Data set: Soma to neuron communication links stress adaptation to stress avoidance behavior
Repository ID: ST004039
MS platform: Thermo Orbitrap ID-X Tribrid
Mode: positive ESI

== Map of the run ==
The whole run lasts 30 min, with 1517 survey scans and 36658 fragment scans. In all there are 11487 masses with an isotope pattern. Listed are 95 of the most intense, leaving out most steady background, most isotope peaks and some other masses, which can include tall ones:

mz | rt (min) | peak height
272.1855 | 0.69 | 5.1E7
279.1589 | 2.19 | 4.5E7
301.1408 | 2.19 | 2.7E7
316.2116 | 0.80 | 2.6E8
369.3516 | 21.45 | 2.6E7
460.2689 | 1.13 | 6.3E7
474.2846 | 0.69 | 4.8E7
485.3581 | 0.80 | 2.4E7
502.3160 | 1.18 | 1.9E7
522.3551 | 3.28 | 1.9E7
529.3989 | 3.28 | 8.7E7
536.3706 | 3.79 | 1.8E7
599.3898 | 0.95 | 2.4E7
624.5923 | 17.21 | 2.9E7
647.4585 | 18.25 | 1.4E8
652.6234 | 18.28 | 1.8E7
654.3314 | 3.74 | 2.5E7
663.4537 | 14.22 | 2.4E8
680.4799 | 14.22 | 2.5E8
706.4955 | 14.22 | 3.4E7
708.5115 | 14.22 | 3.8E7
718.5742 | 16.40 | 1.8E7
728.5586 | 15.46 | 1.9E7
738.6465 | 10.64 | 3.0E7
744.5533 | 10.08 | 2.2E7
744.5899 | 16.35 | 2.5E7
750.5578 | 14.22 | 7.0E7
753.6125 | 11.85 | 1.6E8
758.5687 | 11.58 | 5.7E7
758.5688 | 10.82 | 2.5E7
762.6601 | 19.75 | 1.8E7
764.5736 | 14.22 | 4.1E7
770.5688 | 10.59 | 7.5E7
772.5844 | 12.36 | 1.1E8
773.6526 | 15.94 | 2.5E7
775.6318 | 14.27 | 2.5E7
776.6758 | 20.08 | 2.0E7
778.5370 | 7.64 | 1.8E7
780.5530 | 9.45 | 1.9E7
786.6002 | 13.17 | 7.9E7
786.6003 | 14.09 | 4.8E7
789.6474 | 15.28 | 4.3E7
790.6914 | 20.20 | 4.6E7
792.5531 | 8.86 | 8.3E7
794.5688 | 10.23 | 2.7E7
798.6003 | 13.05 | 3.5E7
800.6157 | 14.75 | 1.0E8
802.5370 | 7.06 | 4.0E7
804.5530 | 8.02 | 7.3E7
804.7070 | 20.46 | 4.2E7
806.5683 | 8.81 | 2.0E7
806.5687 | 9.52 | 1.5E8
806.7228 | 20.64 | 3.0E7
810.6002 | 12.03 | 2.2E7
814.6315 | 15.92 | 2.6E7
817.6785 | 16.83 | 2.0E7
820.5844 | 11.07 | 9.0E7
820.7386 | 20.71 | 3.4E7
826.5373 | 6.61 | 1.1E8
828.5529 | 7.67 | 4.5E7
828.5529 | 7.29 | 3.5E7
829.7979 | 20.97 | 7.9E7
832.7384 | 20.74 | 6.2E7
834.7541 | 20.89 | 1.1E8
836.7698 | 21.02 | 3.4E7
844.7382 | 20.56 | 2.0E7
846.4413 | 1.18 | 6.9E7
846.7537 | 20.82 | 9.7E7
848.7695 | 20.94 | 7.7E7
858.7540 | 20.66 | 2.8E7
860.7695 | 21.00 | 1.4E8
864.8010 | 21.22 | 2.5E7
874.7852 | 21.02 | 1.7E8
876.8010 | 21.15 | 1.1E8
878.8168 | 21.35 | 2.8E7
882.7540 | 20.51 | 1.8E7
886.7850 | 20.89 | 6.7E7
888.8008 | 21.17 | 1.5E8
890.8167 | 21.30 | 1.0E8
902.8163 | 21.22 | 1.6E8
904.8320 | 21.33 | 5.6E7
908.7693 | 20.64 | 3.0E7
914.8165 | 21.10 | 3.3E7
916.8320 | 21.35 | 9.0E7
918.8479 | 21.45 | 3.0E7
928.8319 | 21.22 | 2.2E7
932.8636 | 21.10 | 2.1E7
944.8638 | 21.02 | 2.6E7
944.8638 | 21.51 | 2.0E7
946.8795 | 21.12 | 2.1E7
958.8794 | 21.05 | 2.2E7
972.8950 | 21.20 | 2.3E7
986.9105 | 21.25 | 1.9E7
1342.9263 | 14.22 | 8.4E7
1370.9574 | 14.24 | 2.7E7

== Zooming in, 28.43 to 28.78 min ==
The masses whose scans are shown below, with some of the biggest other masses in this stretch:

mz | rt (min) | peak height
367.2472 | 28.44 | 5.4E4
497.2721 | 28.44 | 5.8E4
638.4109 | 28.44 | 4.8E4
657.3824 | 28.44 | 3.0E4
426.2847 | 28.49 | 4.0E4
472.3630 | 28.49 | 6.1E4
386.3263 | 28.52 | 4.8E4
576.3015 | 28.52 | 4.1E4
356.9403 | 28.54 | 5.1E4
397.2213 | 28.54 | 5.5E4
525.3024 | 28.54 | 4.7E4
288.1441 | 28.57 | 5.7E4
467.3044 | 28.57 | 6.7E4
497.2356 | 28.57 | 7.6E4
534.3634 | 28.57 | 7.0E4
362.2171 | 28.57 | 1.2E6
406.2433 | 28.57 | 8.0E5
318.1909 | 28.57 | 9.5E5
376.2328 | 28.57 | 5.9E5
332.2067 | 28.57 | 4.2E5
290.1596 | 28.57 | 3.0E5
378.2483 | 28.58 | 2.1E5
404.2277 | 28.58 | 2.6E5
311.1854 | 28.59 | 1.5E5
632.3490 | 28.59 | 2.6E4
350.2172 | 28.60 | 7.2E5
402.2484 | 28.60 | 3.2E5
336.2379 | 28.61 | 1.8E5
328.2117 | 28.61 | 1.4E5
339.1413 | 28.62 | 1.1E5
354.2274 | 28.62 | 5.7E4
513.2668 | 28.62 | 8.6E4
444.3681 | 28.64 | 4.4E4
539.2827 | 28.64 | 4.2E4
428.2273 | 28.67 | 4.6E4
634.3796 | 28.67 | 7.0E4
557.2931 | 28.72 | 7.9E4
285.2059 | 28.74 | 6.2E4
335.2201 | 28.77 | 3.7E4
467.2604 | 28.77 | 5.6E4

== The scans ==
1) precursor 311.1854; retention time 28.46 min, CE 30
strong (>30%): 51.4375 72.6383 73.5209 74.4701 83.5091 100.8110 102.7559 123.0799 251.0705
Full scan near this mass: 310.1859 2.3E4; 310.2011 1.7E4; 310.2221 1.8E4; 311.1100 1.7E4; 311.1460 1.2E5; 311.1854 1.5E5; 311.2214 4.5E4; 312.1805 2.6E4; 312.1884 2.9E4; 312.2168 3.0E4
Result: Ion formula probably C17H27O5+. This ion alone may not settle the call. Some main peaks are unassigned, so the spectrum may be mixed. The spectrum may be mixed.

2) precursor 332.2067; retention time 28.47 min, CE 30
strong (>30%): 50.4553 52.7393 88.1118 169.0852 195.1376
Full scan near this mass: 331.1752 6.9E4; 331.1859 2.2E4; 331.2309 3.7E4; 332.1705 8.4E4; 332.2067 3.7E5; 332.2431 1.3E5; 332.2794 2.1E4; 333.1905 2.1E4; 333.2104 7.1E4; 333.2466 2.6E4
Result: Ion formula C16H30NO6+; adduct and structure open. A better scan would help confirm this. (p = 0.91).
Peaks:
  88.1118 C5H14N+
  169.0852 C9H13O3+
  195.1376 C12H19O2+

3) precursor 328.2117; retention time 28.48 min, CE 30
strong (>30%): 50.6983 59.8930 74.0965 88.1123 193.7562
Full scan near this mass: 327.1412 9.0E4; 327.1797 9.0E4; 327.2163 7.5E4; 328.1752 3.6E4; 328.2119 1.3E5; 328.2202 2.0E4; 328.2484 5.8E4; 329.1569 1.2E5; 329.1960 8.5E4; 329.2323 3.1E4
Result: Ion formula probably C17H30NO5+. (p = 0.62) The spectrum may be mixed.
Peaks:
  74.0965 C4H12N+
  88.1123 C5H14N+

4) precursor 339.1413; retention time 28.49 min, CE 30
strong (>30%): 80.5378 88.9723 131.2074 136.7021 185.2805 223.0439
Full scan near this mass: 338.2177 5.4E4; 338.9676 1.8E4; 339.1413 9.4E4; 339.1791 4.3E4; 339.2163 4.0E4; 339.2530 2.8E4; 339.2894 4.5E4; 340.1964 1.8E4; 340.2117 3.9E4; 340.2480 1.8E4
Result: Ion formula C15H24NaO7+; adduct and structure open. This ion alone may not settle the call. Some main peaks are unassigned, so the spectrum may be mixed. The spectrum may be mixed.

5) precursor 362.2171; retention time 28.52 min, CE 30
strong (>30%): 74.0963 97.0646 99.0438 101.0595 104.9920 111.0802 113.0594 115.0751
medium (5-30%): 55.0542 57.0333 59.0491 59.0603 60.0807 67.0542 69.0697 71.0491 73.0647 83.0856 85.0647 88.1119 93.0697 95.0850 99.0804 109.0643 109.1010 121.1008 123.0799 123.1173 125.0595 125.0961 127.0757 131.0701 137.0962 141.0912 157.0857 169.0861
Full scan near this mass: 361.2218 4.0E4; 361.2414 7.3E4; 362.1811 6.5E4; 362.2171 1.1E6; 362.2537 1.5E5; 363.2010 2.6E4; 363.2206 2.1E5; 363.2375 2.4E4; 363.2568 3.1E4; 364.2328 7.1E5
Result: Ion formula C17H32NO7+; adduct and structure open. (p = 0.98).
Peaks:
  55.0542 C4H7+
  57.0333 C3H5O+
  59.0491 C3H7O+
  67.0542 C5H7+
  69.0697 C5H9+
  71.0491 C4H7O+
  73.0647 C4H9O+
  83.0856 C6H11+
  85.0647 C5H9O+
  93.0697 C7H9+
  95.0850 C7H11+
  97.0646 C6H9O+
  99.0438 C5H7O2+
  99.0804 C6H11O+
  101.0595 C5H9O2+
  109.0643 C7H9O+
  109.1010 C8H13+
  111.0802 C7H11O+
  113.0594 C6H9O2+
  115.0751 C6H11O2+
  121.1008 C9H13+
  123.0799 C8H11O+
  123.1173 C9H15+
  125.0595 C7H9O2+
  125.0961 C8H13O+
  127.0757 C7H11O2+
  131.0701 C6H11O3+
  137.0962 C9H13O+
  141.0912 C8H13O2+
  157.0857 C8H13O3+
  169.0861 C9H13O3+

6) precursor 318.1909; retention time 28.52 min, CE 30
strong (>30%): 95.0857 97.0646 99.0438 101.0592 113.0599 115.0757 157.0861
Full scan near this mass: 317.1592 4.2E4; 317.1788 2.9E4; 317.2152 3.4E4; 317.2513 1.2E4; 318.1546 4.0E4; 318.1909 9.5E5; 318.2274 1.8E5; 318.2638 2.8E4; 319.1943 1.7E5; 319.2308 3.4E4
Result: Ion formula C15H28NO6+; adduct and structure open. (p = 0.99).
Peaks:
  95.0857 C7H11+
  97.0646 C6H9O+
  99.0438 C5H7O2+
  101.0592 C5H9O2+
  113.0599 C6H9O2+
  115.0757 C6H11O2+
  157.0861 C8H13O3+

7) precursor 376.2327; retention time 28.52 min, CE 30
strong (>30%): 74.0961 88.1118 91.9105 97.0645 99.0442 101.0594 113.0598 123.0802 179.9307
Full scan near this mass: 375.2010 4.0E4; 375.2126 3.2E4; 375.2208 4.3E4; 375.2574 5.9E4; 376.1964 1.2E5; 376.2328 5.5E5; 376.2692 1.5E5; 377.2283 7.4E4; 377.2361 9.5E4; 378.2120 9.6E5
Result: Ion formula probably C18H34NO7+. (p = 0.67).
Peaks:
  74.0961 C4H12N+
  88.1118 C5H14N+
  97.0645 C6H9O+
  99.0442 C5H7O2+
  101.0594 C5H9O2+
  113.0598 C6H9O2+
  123.0802 C8H11O+

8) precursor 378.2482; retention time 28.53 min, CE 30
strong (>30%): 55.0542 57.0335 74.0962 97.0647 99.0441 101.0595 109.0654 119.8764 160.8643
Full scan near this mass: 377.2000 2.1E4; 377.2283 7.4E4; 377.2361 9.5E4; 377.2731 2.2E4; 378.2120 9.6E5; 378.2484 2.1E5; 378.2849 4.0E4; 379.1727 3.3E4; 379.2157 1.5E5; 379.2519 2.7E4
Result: Ion formula C18H36NO7+; adduct and structure open. (p = 0.92).
Peaks:
  55.0542 C4H7+
  57.0335 C3H5O+
  74.0962 C4H12N+
  97.0647 C6H9O+
  99.0441 C5H7O2+
  101.0595 C5H9O2+
  109.0654 C7H9O+

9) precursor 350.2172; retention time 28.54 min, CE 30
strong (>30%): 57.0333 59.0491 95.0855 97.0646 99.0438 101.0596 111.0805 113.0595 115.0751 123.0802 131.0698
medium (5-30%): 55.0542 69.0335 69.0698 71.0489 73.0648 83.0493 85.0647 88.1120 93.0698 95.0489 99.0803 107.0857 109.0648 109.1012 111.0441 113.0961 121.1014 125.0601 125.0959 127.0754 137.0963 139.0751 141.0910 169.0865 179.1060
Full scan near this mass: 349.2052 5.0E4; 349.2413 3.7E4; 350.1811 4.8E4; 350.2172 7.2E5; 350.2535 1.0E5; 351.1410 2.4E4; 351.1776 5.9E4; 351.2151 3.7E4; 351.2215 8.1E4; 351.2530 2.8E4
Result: Ion formula C16H32NO7+; adduct and structure open. (p = 1.00).
Peaks:
  55.0542 C4H7+
  57.0333 C3H5O+
  59.0491 C3H7O+
  69.0335 C4H5O+
  69.0698 C5H9+
  71.0489 C4H7O+
  73.0648 C4H9O+
  83.0493 C5H7O+
  85.0647 C5H9O+
  93.0698 C7H9+
  95.0489 C6H7O+
  95.0855 C7H11+
  97.0646 C6H9O+
  99.0438 C5H7O2+
  99.0803 C6H11O+
  101.0596 C5H9O2+
  107.0857 C8H11+
  109.0648 C7H9O+
  109.1012 C8H13+
  111.0441 C6H7O2+
  111.0805 C7H11O+
  113.0595 C6H9O2+
  113.0961 C7H13O+
  115.0751 C6H11O2+
  121.1014 C9H13+
  123.0802 C8H11O+
  125.0601 C7H9O2+
  125.0959 C8H13O+
  127.0754 C7H11O2+
  131.0698 C6H11O3+
  137.0963 C9H13O+
  139.0751 C8H11O2+
  141.0910 C8H13O2+
  169.0865 C9H13O3+
  179.1060 C11H15O2+

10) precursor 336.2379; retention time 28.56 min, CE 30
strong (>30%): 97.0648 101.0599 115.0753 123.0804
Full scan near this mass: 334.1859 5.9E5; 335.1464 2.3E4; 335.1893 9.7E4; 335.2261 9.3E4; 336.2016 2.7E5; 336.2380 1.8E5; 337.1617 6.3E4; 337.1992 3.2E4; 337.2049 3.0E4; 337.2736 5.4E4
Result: Ion formula C16H34NO6+; adduct and structure open. (p = 0.97).
Peaks:
  97.0648 C6H9O+
  101.0599 C5H9O2+
  115.0753 C6H11O2+
  123.0804 C8H11O+

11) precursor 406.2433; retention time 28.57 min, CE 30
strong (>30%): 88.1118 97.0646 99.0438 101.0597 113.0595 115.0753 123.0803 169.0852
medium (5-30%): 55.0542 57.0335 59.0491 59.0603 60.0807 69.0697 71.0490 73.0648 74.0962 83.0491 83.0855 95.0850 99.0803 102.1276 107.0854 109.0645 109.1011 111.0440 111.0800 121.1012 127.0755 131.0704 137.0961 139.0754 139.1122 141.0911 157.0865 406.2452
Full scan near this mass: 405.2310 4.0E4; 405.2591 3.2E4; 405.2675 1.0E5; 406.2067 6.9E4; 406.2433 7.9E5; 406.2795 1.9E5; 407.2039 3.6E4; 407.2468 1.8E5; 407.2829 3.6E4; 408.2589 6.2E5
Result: Ion formula probably C19H36NO8+. (p = 0.76).
Peaks:
  55.0542 C4H7+
  57.0335 C3H5O+
  59.0491 C3H7O+
  69.0697 C5H9+
  71.0490 C4H7O+
  73.0648 C4H9O+
  83.0491 C5H7O+
  83.0855 C6H11+
  95.0850 C7H11+
  97.0646 C6H9O+
  99.0438 C5H7O2+
  99.0803 C6H11O+
  101.0597 C5H9O2+
  107.0854 C8H11+
  109.0645 C7H9O+
  109.1011 C8H13+
  111.0440 C6H7O2+
  111.0800 C7H11O+
  113.0595 C6H9O2+
  115.0753 C6H11O2+
  121.1012 C9H13+
  123.0803 C8H11O+
  127.0755 C7H11O2+
  131.0704 C6H11O3+
  137.0961 C9H13O+
  139.0754 C8H11O2+
  139.1122 C9H15O+
  141.0911 C8H13O2+
  157.0865 C8H13O3+
  169.0852 C9H13O3+
  406.2452 precursor

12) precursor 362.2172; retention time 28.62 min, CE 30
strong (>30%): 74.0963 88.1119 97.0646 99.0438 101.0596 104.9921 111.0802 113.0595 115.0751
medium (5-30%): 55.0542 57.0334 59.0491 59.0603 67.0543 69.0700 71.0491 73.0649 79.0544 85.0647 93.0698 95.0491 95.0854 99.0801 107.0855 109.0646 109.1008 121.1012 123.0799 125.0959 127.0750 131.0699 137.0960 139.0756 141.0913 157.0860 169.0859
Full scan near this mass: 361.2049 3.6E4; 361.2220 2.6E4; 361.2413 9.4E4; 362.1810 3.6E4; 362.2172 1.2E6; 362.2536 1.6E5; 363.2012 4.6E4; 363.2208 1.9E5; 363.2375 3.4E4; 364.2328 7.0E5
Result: Ion formula C17H32NO7+; adduct and structure open. (p = 0.98).
Peaks:
  55.0542 C4H7+
  57.0334 C3H5O+
  59.0491 C3H7O+
  67.0543 C5H7+
  69.0700 C5H9+
  71.0491 C4H7O+
  73.0649 C4H9O+
  79.0544 C6H7+
  85.0647 C5H9O+
  93.0698 C7H9+
  95.0491 C6H7O+
  95.0854 C7H11+
  97.0646 C6H9O+
  99.0438 C5H7O2+
  99.0801 C6H11O+
  101.0596 C5H9O2+
  107.0855 C8H11+
  109.0646 C7H9O+
  109.1008 C8H13+
  111.0802 C7H11O+
  113.0595 C6H9O2+
  115.0751 C6H11O2+
  121.1012 C9H13+
  123.0799 C8H11O+
  125.0959 C8H13O+
  127.0750 C7H11O2+
  131.0699 C6H11O3+
  137.0960 C9H13O+
  139.0756 C8H11O2+
  141.0913 C8H13O2+
  157.0860 C8H13O3+
  169.0859 C9H13O3+

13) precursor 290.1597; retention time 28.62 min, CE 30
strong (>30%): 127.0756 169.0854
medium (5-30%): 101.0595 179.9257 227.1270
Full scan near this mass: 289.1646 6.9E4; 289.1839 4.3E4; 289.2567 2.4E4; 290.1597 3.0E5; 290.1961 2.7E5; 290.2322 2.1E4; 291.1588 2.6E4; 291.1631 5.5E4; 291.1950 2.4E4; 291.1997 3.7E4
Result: Ion formula C13H24NO6+; adduct and structure open. (p = 0.95).
Peaks:
  101.0595 C5H9O2+
  127.0756 C7H11O2+
  169.0854 C9H13O3+
  227.1270 C12H19O4+ (loss of CH5NO2)

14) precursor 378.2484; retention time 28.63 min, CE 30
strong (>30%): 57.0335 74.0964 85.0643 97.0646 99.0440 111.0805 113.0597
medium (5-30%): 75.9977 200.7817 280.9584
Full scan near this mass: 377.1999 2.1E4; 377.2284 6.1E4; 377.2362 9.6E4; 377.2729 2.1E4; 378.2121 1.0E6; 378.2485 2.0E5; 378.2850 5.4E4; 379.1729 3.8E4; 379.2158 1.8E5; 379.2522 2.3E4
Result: Ion formula C18H36NO7+; adduct and structure open. (p = 0.96).
Peaks:
  57.0335 C3H5O+
  74.0964 C4H12N+
  85.0643 C5H9O+
  97.0646 C6H9O+
  99.0440 C5H7O2+
  111.0805 C7H11O+
  113.0597 C6H9O2+

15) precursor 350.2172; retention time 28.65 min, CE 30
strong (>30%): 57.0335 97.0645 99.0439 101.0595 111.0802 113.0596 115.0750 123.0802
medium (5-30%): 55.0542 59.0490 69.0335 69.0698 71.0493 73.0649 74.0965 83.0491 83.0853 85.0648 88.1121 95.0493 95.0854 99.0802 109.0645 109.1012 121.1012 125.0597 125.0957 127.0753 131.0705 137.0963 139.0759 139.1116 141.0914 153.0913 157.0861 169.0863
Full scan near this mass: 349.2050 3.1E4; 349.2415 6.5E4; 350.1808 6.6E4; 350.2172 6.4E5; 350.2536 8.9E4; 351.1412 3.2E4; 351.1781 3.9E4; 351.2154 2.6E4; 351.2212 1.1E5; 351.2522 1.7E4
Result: Ion formula C16H32NO7+; adduct and structure open. (p = 1.00).
Peaks:
  55.0542 C4H7+
  57.0335 C3H5O+
  59.0490 C3H7O+
  69.0335 C4H5O+
  69.0698 C5H9+
  71.0493 C4H7O+
  73.0649 C4H9O+
  83.0491 C5H7O+
  83.0853 C6H11+
  85.0648 C5H9O+
  95.0493 C6H7O+
  95.0854 C7H11+
  97.0645 C6H9O+
  99.0439 C5H7O2+
  99.0802 C6H11O+
  101.0595 C5H9O2+
  109.0645 C7H9O+
  109.1012 C8H13+
  111.0802 C7H11O+
  113.0596 C6H9O2+
  115.0750 C6H11O2+
  121.1012 C9H13+
  123.0802 C8H11O+
  125.0597 C7H9O2+
  125.0957 C8H13O+
  127.0753 C7H11O2+
  131.0705 C6H11O3+
  137.0963 C9H13O+
  139.0759 C8H11O2+
  139.1116 C9H15O+
  141.0914 C8H13O2+
  153.0913 C9H13O2+
  157.0861 C8H13O3+
  169.0863 C9H13O3+

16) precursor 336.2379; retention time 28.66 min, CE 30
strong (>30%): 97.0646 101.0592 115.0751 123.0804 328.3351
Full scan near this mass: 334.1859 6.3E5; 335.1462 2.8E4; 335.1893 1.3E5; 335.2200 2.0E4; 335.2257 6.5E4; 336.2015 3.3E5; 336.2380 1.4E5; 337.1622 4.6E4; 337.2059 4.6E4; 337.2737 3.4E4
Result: Ion formula C16H34NO6+; adduct and structure open. (p = 0.92).
Peaks:
  97.0646 C6H9O+
  101.0592 C5H9O2+
  115.0751 C6H11O2+
  123.0804 C8H11O+

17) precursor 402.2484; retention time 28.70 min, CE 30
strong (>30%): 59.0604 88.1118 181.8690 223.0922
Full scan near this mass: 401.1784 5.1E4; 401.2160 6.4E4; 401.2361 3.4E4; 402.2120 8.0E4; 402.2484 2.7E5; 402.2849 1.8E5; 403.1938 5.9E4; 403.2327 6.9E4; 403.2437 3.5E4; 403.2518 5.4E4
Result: Ion formula probably C20H36NO7+. A better scan would help confirm this. Some main peaks are unassigned, so the spectrum may be mixed. The spectrum may be mixed.

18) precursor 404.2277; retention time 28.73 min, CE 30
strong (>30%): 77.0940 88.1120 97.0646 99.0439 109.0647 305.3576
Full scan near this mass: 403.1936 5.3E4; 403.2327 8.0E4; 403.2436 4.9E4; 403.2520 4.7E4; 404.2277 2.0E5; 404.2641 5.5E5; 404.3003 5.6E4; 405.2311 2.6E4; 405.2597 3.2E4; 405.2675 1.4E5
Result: Ion formula probably C19H34NO8+. A better scan would help confirm this. (p = 0.87) The spectrum may be mixed.
Peaks:
  88.1120 C5H14N+
  97.0646 C6H9O+
  99.0439 C5H7O2+
  109.0647 C7H9O+

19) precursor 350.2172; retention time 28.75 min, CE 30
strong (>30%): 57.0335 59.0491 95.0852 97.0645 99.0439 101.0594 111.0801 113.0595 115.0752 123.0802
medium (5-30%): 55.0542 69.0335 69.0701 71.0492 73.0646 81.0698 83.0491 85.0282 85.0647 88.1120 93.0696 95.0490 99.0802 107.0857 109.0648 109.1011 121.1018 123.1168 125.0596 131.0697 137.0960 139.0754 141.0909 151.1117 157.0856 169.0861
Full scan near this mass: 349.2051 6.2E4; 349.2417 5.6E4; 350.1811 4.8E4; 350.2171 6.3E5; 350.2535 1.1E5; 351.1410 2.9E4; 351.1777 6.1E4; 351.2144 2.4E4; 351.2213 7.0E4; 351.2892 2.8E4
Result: Ion formula C16H32NO7+; adduct and structure open. (p = 0.97).
Peaks:
  55.0542 C4H7+
  57.0335 C3H5O+
  59.0491 C3H7O+
  69.0335 C4H5O+
  69.0701 C5H9+
  71.0492 C4H7O+
  73.0646 C4H9O+
  81.0698 C6H9+
  83.0491 C5H7O+
  85.0282 C4H5O2+
  85.0647 C5H9O+
  93.0696 C7H9+
  95.0490 C6H7O+
  95.0852 C7H11+
  97.0645 C6H9O+
  99.0439 C5H7O2+
  99.0802 C6H11O+
  101.0594 C5H9O2+
  107.0857 C8H11+
  109.0648 C7H9O+
  109.1011 C8H13+
  111.0801 C7H11O+
  113.0595 C6H9O2+
  115.0752 C6H11O2+
  121.1018 C9H13+
  123.0802 C8H11O+
  123.1168 C9H15+
  125.0596 C7H9O2+
  131.0697 C6H11O3+
  137.0960 C9H13O+
  139.0754 C8H11O2+
  141.0909 C8H13O2+
  151.1117 C10H15O+
  157.0856 C8H13O3+
  169.0861 C9H13O3+

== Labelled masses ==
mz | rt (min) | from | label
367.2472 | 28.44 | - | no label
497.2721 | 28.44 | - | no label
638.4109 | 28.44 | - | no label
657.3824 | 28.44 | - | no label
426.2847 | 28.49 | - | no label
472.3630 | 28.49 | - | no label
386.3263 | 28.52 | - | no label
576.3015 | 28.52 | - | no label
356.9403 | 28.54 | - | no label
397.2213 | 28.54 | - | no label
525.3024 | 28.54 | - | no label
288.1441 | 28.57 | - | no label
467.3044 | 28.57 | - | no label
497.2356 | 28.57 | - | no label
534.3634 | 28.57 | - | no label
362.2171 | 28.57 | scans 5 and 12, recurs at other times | C17H32NO7+ (perhaps background, or a peak's tail)
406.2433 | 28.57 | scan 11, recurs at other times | tentatively C19H36NO8+ (perhaps background, or a peak's tail)
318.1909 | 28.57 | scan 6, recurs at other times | C15H28NO6+ (perhaps background, or a peak's tail)
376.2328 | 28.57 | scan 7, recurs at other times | tentatively C18H34NO7+ (perhaps background, or a peak's tail)
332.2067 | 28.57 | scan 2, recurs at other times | probably C16H30NO6+ (perhaps background, or a peak's tail)
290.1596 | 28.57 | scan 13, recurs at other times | C13H24NO6+ (perhaps background, or a peak's tail)
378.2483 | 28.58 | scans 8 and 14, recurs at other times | C18H36NO7+ (perhaps background, or a peak's tail)
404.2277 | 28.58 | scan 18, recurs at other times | tentatively C19H34NO8+ (the spectrum may be mixed) (perhaps background, or a peak's tail)
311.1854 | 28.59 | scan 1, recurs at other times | tentatively C17H27O5+ (the spectrum may be mixed) (perhaps background, or a peak's tail)
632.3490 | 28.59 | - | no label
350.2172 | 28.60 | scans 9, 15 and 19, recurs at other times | C16H32NO7+ (perhaps background, or a peak's tail)
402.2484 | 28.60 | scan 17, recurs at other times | tentatively C20H36NO7+ (the spectrum may be mixed) (perhaps background, or a peak's tail)
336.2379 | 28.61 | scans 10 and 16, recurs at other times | C16H34NO6+ (perhaps background, or a peak's tail)
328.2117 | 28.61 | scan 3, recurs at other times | tentatively C17H30NO5+ (the spectrum may be mixed) (perhaps background, or a peak's tail)
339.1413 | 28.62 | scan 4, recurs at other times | probably C15H24NaO7+ (the spectrum may be mixed) (perhaps background, or a peak's tail)
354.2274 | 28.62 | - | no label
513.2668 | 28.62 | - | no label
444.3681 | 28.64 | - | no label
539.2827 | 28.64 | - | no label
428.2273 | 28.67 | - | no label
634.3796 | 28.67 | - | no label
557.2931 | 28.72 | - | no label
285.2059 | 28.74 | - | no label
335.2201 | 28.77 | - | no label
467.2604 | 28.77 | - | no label